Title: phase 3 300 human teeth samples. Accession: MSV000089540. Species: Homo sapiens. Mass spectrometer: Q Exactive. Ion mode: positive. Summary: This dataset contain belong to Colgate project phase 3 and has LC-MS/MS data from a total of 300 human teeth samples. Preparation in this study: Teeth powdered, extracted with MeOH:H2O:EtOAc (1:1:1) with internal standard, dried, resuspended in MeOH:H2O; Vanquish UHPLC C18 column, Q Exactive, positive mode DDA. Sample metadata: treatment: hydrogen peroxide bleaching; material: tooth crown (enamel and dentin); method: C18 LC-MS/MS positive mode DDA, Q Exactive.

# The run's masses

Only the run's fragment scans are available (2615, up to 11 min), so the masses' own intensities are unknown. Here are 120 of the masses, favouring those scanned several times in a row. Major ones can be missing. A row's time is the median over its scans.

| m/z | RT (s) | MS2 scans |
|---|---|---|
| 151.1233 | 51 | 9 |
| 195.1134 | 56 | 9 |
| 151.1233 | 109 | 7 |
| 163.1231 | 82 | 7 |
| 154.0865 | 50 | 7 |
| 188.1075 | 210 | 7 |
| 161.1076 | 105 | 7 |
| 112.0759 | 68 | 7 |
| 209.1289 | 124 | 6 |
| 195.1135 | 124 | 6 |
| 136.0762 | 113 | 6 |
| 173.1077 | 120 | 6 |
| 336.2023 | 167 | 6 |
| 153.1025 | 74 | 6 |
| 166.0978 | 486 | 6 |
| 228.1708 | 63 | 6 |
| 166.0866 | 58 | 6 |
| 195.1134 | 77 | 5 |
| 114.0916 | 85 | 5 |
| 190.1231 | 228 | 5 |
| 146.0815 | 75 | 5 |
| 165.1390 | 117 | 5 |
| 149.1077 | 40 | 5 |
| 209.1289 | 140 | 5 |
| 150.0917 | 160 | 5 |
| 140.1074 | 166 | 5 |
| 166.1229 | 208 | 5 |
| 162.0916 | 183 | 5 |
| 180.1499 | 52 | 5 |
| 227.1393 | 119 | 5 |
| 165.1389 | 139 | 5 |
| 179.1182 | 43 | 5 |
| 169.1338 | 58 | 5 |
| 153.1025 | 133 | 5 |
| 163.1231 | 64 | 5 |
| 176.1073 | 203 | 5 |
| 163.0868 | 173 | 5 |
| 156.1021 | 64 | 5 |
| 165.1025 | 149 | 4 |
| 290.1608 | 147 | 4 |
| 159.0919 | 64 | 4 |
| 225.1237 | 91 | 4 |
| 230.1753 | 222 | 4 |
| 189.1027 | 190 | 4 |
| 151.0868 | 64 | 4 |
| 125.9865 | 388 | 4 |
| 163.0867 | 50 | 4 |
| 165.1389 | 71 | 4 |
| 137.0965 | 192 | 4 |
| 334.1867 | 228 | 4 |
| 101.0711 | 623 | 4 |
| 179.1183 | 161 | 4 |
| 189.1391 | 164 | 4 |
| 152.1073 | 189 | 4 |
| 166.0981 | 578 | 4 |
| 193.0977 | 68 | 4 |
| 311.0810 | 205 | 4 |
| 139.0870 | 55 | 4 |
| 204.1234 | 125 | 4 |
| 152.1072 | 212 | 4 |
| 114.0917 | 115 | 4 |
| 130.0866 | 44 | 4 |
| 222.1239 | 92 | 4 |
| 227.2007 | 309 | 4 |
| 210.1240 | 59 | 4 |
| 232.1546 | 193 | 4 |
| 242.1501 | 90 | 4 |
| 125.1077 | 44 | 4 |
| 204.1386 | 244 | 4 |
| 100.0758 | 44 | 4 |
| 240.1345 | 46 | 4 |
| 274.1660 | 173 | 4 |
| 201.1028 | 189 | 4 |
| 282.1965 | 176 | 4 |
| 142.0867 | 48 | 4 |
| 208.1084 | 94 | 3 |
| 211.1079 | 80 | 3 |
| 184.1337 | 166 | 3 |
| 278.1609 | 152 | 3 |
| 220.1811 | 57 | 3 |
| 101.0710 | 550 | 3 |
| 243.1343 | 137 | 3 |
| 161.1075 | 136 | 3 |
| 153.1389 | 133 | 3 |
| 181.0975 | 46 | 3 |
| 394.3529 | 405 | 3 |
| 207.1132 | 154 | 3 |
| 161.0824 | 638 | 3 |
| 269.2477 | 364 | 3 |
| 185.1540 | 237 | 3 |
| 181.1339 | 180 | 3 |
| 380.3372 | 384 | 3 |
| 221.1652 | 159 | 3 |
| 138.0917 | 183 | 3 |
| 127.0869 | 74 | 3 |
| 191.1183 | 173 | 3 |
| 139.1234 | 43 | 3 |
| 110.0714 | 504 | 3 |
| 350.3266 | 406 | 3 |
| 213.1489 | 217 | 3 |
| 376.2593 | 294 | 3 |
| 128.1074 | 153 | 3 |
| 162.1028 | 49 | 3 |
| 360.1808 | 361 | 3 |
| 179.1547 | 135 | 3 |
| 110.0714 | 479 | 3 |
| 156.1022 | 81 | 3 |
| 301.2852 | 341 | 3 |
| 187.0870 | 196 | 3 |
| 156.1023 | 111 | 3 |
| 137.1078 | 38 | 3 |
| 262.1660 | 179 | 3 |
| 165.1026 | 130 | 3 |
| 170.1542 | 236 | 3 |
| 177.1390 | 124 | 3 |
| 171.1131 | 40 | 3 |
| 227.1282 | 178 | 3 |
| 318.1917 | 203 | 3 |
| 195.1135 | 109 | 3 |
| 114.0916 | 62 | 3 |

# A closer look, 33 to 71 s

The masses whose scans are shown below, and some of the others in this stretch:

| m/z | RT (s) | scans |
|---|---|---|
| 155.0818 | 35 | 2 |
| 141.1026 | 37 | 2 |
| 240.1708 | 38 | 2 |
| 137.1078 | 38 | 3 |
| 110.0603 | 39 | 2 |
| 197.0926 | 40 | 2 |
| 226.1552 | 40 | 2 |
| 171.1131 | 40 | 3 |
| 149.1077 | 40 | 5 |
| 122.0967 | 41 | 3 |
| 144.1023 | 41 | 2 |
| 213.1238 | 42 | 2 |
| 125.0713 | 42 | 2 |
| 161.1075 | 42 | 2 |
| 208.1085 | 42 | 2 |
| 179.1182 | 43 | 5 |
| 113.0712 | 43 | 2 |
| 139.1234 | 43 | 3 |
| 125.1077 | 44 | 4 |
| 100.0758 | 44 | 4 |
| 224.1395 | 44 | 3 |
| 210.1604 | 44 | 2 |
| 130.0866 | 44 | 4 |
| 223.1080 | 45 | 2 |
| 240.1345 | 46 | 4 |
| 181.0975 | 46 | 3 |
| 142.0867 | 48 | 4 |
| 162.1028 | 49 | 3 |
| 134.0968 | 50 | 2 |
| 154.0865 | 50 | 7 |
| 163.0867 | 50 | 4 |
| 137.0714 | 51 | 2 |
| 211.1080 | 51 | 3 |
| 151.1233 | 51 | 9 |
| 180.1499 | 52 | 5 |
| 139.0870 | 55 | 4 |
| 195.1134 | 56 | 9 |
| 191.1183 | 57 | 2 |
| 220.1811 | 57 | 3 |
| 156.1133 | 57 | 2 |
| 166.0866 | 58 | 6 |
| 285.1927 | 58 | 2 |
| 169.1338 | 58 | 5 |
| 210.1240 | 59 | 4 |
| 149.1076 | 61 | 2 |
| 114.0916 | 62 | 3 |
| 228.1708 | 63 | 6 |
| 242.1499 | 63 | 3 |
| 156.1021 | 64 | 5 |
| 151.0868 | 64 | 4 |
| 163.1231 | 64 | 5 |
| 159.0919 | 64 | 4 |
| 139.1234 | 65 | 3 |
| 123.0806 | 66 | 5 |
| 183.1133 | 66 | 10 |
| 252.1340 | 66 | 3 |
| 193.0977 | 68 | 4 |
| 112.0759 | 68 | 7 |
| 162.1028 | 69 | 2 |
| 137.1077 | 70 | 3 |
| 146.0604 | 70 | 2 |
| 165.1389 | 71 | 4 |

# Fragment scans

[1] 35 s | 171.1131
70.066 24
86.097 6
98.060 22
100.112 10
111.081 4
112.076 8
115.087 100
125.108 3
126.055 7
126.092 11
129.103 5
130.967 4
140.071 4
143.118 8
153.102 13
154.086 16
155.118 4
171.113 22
Composition C8H15N2O2+; not identified further. Estimated probability 1.00.
Fragment ions:
  171.113 precursor
  154.086 C8H12NO2+ loss of NH3
  153.102 C8H13N2O+ loss of H2O
  143.118 C7H15N2O+ loss of CO
  129.103 C6H13N2O+ loss of C2H2O
  126.092 C7H12NO+ loss of CH3NO
  126.055 C6H8NO2+ loss of C2H7N
  115.087 C5H11N2O+ loss of C3H4O
  112.076 C6H10NO+ loss of C2H5NO
  111.081 C7H11O+ loss of CH4N2O
  100.112 C6H14N+ loss of C2HNO2
  98.060 C5H8NO+ loss of C3H7NO
  86.097 C5H12N+ loss of C3H3NO2
  70.066 C4H8N+

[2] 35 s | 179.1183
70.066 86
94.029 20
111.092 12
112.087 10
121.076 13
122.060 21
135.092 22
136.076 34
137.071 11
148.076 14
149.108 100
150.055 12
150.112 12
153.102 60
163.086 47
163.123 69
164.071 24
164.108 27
Composition C10H15N2O+; not identified further. Estimated probability 0.94.
Fragment ions:
  163.086 C9H11N2O+ loss of CH4
  153.102 C8H13N2O+ loss of C2H2
  149.108 C9H13N2+ loss of CH2O
  148.076 C9H10NO+ loss of CH5N
  137.071 C7H9N2O+ loss of C3H6
  136.076 C8H10NO+ loss of C2H5N
  135.092 C8H11N2+ loss of C2H4O
  122.060 C7H8NO+ loss of C3H7N
  121.076 C7H9N2+ loss of C3H6O
  111.092 C6H11N2+ loss of C4H4O
  94.029 C5H4NO+ loss of C5H11N
  70.066 C4H8N+

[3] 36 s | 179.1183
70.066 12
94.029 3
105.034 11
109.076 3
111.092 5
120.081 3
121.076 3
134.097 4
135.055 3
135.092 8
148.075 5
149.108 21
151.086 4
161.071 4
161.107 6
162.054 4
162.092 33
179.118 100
Composition C10H15N2O+; not identified further. Estimated probability 0.98.
Fragment ions:
  179.118 precursor
  162.092 C10H12NO+ loss of NH3
  161.107 C10H13N2+ loss of H2O
  151.086 C8H11N2O+ loss of C2H4
  149.108 C9H13N2+ loss of CH2O
  148.075 C9H10NO+ loss of CH5N
  135.092 C8H11N2+ loss of C2H4O
  135.055 C7H7N2O+ loss of C3H8
  134.097 C9H12N+ loss of CH3NO
  121.076 C7H9N2+ loss of C3H6O
  120.081 C8H10N+ loss of C2H5NO
  111.092 C6H11N2+ loss of C4H4O
  109.076 C6H9N2+ loss of C4H6O
  105.034 C7H5O+ loss of C3H10N2
  94.029 C5H4NO+ loss of C5H11N
  70.066 C4H8N+

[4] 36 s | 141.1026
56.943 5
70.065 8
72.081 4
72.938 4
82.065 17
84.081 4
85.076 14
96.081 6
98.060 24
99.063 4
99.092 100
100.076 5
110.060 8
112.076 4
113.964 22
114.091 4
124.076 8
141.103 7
Composition C7H13N2O+; not identified further. Possibly formed in the source. Estimated probability 0.99.
Fragment ions:
  141.103 precursor
  124.076 C7H10NO+ loss of NH3
  114.091 C6H12NO+ loss of HCN
  110.060 C6H8NO+ loss of CH5N
  100.076 C5H10NO+ loss of C2H3N
  99.092 C5H11N2+ loss of C2H2O
  98.060 C5H8NO+ loss of C2H5N
  96.081 C6H10N+ loss of CH3NO
  85.076 C4H9N2+ loss of C3H4O
  82.065 C5H8N+ loss of C2H5NO
  70.065 C4H8N+ loss of C3H5NO

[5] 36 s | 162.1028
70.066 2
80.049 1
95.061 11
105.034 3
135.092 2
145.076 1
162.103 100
Composition C9H12N3+; not identified further. Estimated probability 0.99.
Fragment ions:
  162.103 precursor
  145.076 C9H9N2+ loss of NH3
  135.092 C8H11N2+ loss of HCN
  95.061 C5H7N2+ loss of C4H5N
  80.049 C5H6N+ loss of C4H6N2
  70.066 C4H8N+ loss of C5H4N2
Candidates for C9H11N3 [M+H]+, with the chance of each:
  15% 5-(2-pyrrol-1-ylethyl)-1H-imidazole, c1ccn(CCc2cnc[nH]2)c1
  85% not listed

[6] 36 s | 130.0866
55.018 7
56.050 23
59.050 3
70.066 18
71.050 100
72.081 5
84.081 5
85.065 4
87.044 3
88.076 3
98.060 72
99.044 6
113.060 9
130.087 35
Ion C6H12NO2+, likely [M+H]+ of C6H11NO2; structure open. Estimated probability 0.78.
Fragment ions:
  130.087 precursor
  113.060 C6H9O2+ loss of NH3
  99.044 C5H7O2+ loss of CH5N
  98.060 C5H8NO+ loss of CH4O
  84.081 C5H10N+ loss of CH2O2
  72.081 C4H10N+ loss of C2H2O2
  71.050 C4H7O+ loss of C2H5NO
  70.066 C4H8N+ loss of C2H4O2
  56.050 C3H6N+ loss of C3H6O2
  55.018 C3H3O+ loss of C3H9NO

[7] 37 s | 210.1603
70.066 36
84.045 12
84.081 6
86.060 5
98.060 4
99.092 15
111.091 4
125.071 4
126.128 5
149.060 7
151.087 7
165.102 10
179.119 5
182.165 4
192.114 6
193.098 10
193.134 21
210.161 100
Composition C11H20N3O+; not identified further. Estimated probability 0.91.
Fragment ions:
  210.161 precursor
  193.134 C11H17N2O+ loss of NH3
  182.165 C10H20N3+ loss of CO
  179.119 C10H15N2O+ loss of CH5N
  165.102 C9H13N2O+ loss of C2H7N
  151.087 C8H11N2O+ loss of C3H9N
  126.128 C8H16N+ loss of C3H4N2O
  125.071 C6H9N2O+ loss of C5H11N
  111.091 C6H11N2+ loss of C5H9NO
  99.092 C5H11N2+
  98.060 C5H8NO+
  86.060 C4H8NO+
  84.081 C5H10N+
  84.045 C4H6NO+
  70.066 C4H8N+

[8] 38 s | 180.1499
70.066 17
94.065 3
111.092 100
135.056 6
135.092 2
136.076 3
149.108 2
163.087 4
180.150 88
Composition C10H18N3+; not identified further. Estimated probability 0.99.
Fragment ions:
  180.150 precursor
  111.092 C6H11N2+ loss of C4H7N
  70.066 C4H8N+

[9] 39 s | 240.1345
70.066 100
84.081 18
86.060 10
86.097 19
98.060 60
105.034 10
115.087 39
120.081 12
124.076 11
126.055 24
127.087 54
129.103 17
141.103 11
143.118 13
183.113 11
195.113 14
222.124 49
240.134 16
Composition C11H18N3O3+; not identified further. Estimated probability 0.91.
Fragment ions:
  240.134 precursor
  222.124 C11H16N3O2+ loss of H2O
  195.113 C10H15N2O2+ loss of CH3NO
  183.113 C9H15N2O2+ loss of C2H3NO
  143.118 C7H15N2O+ loss of C4H3NO2
  141.103 C7H13N2O+ loss of C4H5NO2
  129.103 C6H13N2O+
  127.087 C6H11N2O+
  126.055 C6H8NO2+
  124.076 C7H10NO+
  120.081 C8H10N+
  115.087 C5H11N2O+
  105.034 C7H5O+
  98.060 C5H8NO+
  86.097 C5H12N+
  86.060 C4H8NO+
  84.081 C5H10N+
  70.066 C4H8N+

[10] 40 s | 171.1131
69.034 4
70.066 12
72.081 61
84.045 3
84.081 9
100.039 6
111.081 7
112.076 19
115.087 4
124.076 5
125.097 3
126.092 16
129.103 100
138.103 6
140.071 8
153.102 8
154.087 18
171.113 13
Composition C8H15N2O2+; not identified further. Estimated probability 1.00.
Fragment ions:
  171.113 precursor
  154.087 C8H12NO2+ loss of NH3
  153.102 C8H13N2O+ loss of H2O
  140.071 C7H10NO2+ loss of CH5N
  129.103 C6H13N2O+ loss of C2H2O
  126.092 C7H12NO+ loss of CH3NO
  124.076 C7H10NO+ loss of CH5NO
  112.076 C6H10NO+ loss of C2H5NO
  111.081 C7H11O+ loss of CH4N2O
  100.039 C4H6NO2+ loss of C4H9N
  84.081 C5H10N+ loss of C3H5NO2
  72.081 C4H10N+ loss of C4H5NO2
  70.066 C4H8N+

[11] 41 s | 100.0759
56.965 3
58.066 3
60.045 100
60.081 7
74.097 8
Composition C5H10NO+; not identified further. Estimated probability 0.97.
Fragment ions:
  60.045 C2H6NO+ loss of C3H4

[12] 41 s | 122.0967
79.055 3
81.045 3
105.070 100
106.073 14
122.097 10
Composition C8H12N+; not identified further. Estimated probability 1.00. Class: Benzene and substituted derivatives.
Fragment ions:
  122.097 precursor
  105.070 C8H9+ loss of NH3

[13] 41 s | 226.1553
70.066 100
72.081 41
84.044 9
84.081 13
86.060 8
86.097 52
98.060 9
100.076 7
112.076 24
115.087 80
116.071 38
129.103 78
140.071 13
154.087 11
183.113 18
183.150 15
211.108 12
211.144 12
Composition C11H20N3O2+; not identified further. Estimated probability 0.99.
Fragment ions:
  183.150 C10H19N2O+ loss of HNCO
  183.113 C9H15N2O2+ loss of C2H5N
  154.087 C8H12NO2+ loss of C3H8N2
  140.071 C7H10NO2+ loss of C4H10N2
  129.103 C6H13N2O+ loss of C5H7NO
  116.071 C5H10NO2+
  115.087 C5H11N2O+
  112.076 C6H10NO+
  100.076 C5H10NO+
  98.060 C5H8NO+
  86.097 C5H12N+
  86.060 C4H8NO+
  84.081 C5H10N+
  84.044 C4H6NO+
  72.081 C4H10N+
  70.066 C4H8N+

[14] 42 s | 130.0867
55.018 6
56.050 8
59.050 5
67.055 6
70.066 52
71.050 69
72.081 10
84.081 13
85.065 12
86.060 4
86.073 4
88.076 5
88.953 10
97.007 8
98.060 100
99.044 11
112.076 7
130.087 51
Ion C6H12NO2+, likely [M+H]+ of C6H11NO2; structure open. Estimated probability 0.77.
Fragment ions:
  130.087 precursor
  112.076 C6H10NO+ loss of H2O
  99.044 C5H7O2+ loss of CH5N
  98.060 C5H8NO+ loss of CH4O
  88.076 C4H10NO+ loss of C2H2O
  85.065 C5H9O+ loss of CH3NO
  84.081 C5H10N+ loss of CH2O2
  72.081 C4H10N+ loss of C2H2O2
  71.050 C4H7O+ loss of C2H5NO
  70.066 C4H8N+ loss of C2H4O2
  67.055 C5H7+ loss of CH5NO2
  59.050 C3H7O+ loss of C3H5NO
  56.050 C3H6N+ loss of C3H6O2
  55.018 C3H3O+ loss of C3H9NO

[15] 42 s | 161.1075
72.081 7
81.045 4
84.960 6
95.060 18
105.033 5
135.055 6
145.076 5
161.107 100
Composition C10H13N2+; not identified further. Estimated probability 0.96.
Fragment ions:
  161.107 precursor
  145.076 C9H9N2+ loss of CH4
  95.060 C5H7N2+ loss of C5H6
  81.045 C4H5N2+ loss of C6H8
  72.081 C4H10N+ loss of C6H3N
Candidates for C10H14N2O [M+H-H2O]+, with the chance of each:
  28% Nikethamide, CCN(CC)C(=O)c1cccnc1
  6% N-(3-aminopropyl)benzamide, NCCCNC(=O)c1ccccc1
  66% not listed

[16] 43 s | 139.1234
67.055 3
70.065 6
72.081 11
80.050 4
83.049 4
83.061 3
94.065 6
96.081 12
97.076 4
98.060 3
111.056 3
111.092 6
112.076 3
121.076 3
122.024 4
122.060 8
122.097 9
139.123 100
Composition C8H15N2+; not identified further. Estimated probability 1.00.
Fragment ions:
  139.123 precursor
  122.097 C8H12N+ loss of NH3
  111.092 C6H11N2+ loss of C2H4
  97.076 C5H9N2+ loss of C3H6
  96.081 C6H10N+ loss of C2H5N
  94.065 C6H8N+ loss of C2H7N
  83.061 C4H7N2+ loss of C4H8
  80.050 C5H6N+ loss of C3H9N
  72.081 C4H10N+ loss of C4H5N
  70.065 C4H8N+ loss of C4H7N
  67.055 C5H7+ loss of C3H8N2
Candidates for C8H14N2 [M+H]+, with the chance of each:
  13% 4-pyrrol-1-ylbutan-1-amine, NCCCCn1cccc1
  87% not listed

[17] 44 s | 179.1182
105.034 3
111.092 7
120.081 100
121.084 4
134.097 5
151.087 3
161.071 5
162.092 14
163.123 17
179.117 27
Composition C10H15N2O+; not identified further. Possibly formed in the source. Estimated probability 1.00.
Fragment ions:
  179.117 precursor
  162.092 C10H12NO+ loss of NH3
  134.097 C9H12N+ loss of CH3NO
  120.081 C8H10N+ loss of C2H5NO
  111.092 C6H11N2+ loss of C4H4O

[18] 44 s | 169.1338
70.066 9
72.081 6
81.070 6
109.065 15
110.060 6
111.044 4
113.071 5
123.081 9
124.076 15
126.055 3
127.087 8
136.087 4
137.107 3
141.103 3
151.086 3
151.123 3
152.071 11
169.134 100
Composition C9H17N2O+; not identified further. Possibly formed in the source. Estimated probability 0.99.
Fragment ions:
  169.134 precursor
  151.123 C9H15N2+ loss of H2O
  141.103 C7H13N2O+ loss of C2H4
  137.107 C8H13N2+ loss of CH4O
  127.087 C6H11N2O+ loss of C3H6
  124.076 C7H10NO+ loss of C2H7N
  123.081 C8H11O+ loss of CH6N2
  113.071 C5H9N2O+ loss of C4H8
  110.060 C6H8NO+ loss of C3H9N
  109.065 C7H9O+ loss of C2H8N2
  81.070 C6H9+ loss of C3H8N2O
  72.081 C4H10N+ loss of C5H7NO
  70.066 C4H8N+ loss of C5H9NO

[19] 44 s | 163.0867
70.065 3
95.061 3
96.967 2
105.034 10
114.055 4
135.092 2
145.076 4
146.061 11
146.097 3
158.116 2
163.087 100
Composition C9H11N2O+; not identified further. Estimated probability 0.99.
Fragment ions:
  163.087 precursor
  146.061 C9H8NO+ loss of NH3
  145.076 C9H9N2+ loss of H2O
  135.092 C8H11N2+ loss of CO
  105.034 C7H5O+ loss of C2H6N2
  95.061 C5H7N2+ loss of C4H4O
  70.065 C4H8N+ loss of C5H3NO

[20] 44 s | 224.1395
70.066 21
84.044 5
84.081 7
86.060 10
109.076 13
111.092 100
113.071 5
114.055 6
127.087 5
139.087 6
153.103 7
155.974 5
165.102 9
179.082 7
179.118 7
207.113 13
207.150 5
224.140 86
Composition C11H18N3O2+; not identified further. Estimated probability 0.95.
Fragment ions:
  224.140 precursor
  207.113 C11H15N2O2+ loss of NH3
  179.118 C10H15N2O+ loss of CH3NO
  179.082 C9H11N2O2+ loss of C2H7N
  165.102 C9H13N2O+ loss of C2H5NO
  153.103 C8H13N2O+ loss of C3H5NO
  139.087 C7H11N2O+ loss of C4H7NO
  127.087 C6H11N2O+ loss of C5H7NO
  114.055 C5H8NO2+
  113.071 C5H9N2O+
  111.092 C6H11N2+
  109.076 C6H9N2+
  86.060 C4H8NO+
  84.081 C5H10N+
  84.044 C4H6NO+
  70.066 C4H8N+

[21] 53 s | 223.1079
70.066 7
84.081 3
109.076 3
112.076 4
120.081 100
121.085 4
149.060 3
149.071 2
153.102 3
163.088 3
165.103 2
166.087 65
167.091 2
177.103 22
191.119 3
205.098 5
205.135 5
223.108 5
Level 3: C11H14N2O3 | [M+H]+ | Glycyl-L-phenylalanine or isomer | NCC(=O)NC(Cc1ccccc1)C(=O)O.
Fragment ions:
  223.108 precursor
  205.098 C11H13N2O2+ loss of H2O
  177.103 C10H13N2O+ loss of CH2O2
  166.087 C9H12NO2+ loss of C2H3NO
  149.060 C9H9O2+ loss of C2H6N2O
  120.081 C8H10N+

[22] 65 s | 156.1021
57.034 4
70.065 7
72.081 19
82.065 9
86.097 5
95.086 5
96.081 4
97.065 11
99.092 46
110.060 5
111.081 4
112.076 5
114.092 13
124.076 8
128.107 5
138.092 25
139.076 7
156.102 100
Ion C8H14NO2+, likely [M+H]+ of C8H13NO2; structure open. Estimated probability 0.87.
Fragment ions:
  156.102 precursor
  139.076 C8H11O2+ loss of NH3
  138.092 C8H12NO+ loss of H2O
  128.107 C7H14NO+ loss of CO
  124.076 C7H10NO+ loss of CH4O
  114.092 C6H12NO+ loss of C2H2O
  112.076 C6H10NO+ loss of C2H4O
  111.081 C7H11O+ loss of CH3NO
  110.060 C6H8NO+ loss of C2H6O
  97.065 C6H9O+ loss of C2H5NO
  96.081 C6H10N+ loss of C2H4O2
  95.086 C7H11+ loss of CH3NO2
  86.097 C5H12N+ loss of C3H2O2
  82.065 C5H8N+ loss of C3H6O2
  72.081 C4H10N+ loss of C4H4O2
  70.065 C4H8N+ loss of C4H6O2
  57.034 C3H5O+ loss of C5H9NO

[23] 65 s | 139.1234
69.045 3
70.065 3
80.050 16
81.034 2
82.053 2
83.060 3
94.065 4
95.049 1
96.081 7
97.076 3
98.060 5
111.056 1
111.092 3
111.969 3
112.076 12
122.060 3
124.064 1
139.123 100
Ion formula probably C8H15N2+. Estimated probability 0.55.
Fragment ions:
  139.123 precursor
  111.092 C6H11N2+ loss of C2H4
  97.076 C5H9N2+ loss of C3H6
  96.081 C6H10N+ loss of C2H5N
  94.065 C6H8N+ loss of C2H7N
  83.060 C4H7N2+ loss of C4H8
  80.050 C5H6N+ loss of C3H9N
  70.065 C4H8N+ loss of C4H7N
  69.045 C3H5N2+ loss of C5H10

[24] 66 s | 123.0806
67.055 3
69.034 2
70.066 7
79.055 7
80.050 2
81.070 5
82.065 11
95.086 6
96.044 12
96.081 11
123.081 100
Neutral losses: CO to 95.086, C2H2O to 81.070. Fragments with one fitting formula: 95.086 C7H11+, 82.065 C5H8N+, 81.070 C6H9+, 80.050 C5H6N+, 79.055 C6H7+, 69.034 C4H5O+, 67.055 C5H7+. No confident formula. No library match.

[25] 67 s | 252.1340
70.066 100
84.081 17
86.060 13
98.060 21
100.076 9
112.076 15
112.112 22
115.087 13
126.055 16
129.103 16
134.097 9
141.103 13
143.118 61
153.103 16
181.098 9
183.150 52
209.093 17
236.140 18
Ion C12H18N3O3+, likely [M+H]+ of C12H17N3O3; structure open. This scan alone may not settle the call. Estimated probability 0.79.
Fragment ions:
  209.093 C10H13N2O3+ loss of C2H5N
  181.098 C9H13N2O2+ loss of C3H5NO
  153.103 C8H13N2O+ loss of C4H5NO2
  143.118 C7H15N2O+
  141.103 C7H13N2O+
  134.097 C9H12N+
  129.103 C6H13N2O+
  126.055 C6H8NO2+
  115.087 C5H11N2O+
  112.112 C7H14N+
  112.076 C6H10NO+
  100.076 C5H10NO+
  98.060 C5H8NO+
  86.060 C4H8NO+
  84.081 C5H10N+
  70.066 C4H8N+

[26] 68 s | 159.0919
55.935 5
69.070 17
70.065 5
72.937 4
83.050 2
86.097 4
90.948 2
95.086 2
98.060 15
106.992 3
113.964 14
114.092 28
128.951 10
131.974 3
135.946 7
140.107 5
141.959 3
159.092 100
Ion formula probably C10H11N2+. This scan alone may not settle the call.

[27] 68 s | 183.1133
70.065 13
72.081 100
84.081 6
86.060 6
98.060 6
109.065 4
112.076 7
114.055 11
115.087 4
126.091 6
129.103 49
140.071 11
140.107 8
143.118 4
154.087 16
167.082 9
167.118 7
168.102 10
Ion formula probably C9H15N2O2+. This scan alone may not settle the call. Estimated probability 0.71.
Fragment ions:
  167.082 C8H11N2O2+ loss of CH4
  154.087 C8H12NO2+ loss of CH3N
  140.107 C8H14NO+ loss of HNCO
  140.071 C7H10NO2+ loss of C2H5N
  129.103 C6H13N2O+ loss of C3H2O
  126.091 C7H12NO+ loss of C2H3NO
  115.087 C5H11N2O+ loss of C4H4O
  114.055 C5H8NO2+ loss of C4H7N
  112.076 C6H10NO+ loss of C3H5NO
  109.065 C7H9O+ loss of C2H6N2O
  98.060 C5H8NO+ loss of C4H7NO
  86.060 C4H8NO+ loss of C5H7NO
  84.081 C5H10N+ loss of C4H5NO2
  72.081 C4H10N+
  70.065 C4H8N+

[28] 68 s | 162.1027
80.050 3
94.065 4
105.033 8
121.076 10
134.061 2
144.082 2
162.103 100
Ion formula probably C9H12N3+. Estimated probability 0.82.
Fragment ions:
  162.103 precursor
  121.076 C7H9N2+ loss of C2H3N
  94.065 C6H8N+ loss of C3H4N2
  80.050 C5H6N+ loss of C4H6N2

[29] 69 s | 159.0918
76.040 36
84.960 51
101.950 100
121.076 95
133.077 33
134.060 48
Ion formula probably C10H11N2+. Much of the strong signal is not assigned to this ion.

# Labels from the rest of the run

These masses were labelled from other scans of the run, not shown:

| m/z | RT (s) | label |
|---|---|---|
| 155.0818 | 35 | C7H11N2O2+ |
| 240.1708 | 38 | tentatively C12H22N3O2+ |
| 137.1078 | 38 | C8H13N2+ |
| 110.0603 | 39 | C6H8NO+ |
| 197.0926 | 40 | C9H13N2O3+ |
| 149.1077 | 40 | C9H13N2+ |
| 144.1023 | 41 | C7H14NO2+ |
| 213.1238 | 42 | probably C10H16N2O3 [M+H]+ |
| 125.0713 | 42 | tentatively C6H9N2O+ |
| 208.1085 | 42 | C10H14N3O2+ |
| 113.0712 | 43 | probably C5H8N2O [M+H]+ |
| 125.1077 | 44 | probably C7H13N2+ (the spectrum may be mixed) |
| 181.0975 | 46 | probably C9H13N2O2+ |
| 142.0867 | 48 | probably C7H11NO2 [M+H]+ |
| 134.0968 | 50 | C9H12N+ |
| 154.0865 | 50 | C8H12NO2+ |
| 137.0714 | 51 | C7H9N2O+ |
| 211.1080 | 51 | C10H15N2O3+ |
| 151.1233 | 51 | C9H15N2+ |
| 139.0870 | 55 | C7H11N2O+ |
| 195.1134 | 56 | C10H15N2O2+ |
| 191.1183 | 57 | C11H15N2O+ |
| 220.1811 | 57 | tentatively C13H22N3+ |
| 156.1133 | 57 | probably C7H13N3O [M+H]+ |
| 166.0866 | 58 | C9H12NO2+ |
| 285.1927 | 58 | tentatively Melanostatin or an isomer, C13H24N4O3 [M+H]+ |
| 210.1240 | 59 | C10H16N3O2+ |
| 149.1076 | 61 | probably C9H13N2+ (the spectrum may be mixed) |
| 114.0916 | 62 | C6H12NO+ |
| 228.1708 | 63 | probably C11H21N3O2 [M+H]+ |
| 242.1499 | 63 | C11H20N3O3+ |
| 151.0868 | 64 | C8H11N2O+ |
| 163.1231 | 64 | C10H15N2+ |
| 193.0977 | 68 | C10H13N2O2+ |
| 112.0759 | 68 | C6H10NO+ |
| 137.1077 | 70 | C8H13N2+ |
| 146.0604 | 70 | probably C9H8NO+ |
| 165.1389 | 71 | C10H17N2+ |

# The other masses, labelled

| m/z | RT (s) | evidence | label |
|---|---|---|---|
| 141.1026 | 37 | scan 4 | C7H13N2O+ |
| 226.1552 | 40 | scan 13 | C11H20N3O2+ |
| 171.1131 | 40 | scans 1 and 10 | C8H15N2O2+ |
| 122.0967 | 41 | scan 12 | C8H12N+ |
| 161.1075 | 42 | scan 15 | C10H13N2+ |
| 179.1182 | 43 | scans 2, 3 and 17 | C10H15N2O+ |
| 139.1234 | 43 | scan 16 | C8H15N2+ |
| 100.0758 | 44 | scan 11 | C5H10NO+ |
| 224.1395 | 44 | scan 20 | C11H18N3O2+ |
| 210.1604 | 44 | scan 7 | C11H20N3O+ |
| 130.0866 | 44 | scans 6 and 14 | probably C6H11NO2 [M+H]+ |
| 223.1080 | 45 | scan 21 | tentatively Glycyl-L-phenylalanine or an isomer, C11H14N2O3 [M+H]+ |
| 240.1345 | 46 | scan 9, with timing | probably [M+NH4]+ of the molecule that gives 223.1080 (tentatively Glycyl-L-phenylalanine or an isomer) |
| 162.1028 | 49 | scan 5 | C9H12N3+ |
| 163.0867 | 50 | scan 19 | C9H11N2O+ |
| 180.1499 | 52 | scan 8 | C10H18N3+ |
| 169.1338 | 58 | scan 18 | C9H17N2O+ |
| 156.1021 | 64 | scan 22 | probably C8H13NO2 [M+H]+ |
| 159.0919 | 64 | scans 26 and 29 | tentatively C10H11N2+ |
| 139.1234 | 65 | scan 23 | tentatively C8H15N2+ |
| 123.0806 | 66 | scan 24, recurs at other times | not assigned (perhaps background, or a peak's tail) |
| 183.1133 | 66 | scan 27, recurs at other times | tentatively C9H15N2O2+ (perhaps background, or a peak's tail) |
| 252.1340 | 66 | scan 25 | probably C12H17N3O3 [M+H]+ |
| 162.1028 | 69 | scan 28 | tentatively C9H12N3+ |

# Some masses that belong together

- At 45 s, 2 masses probably come from one molecule, tentatively Glycyl-L-phenylalanine or an isomer (C11H14N2O3): 223.1080 [M+H]+ and 240.1345 [M+NH4]+.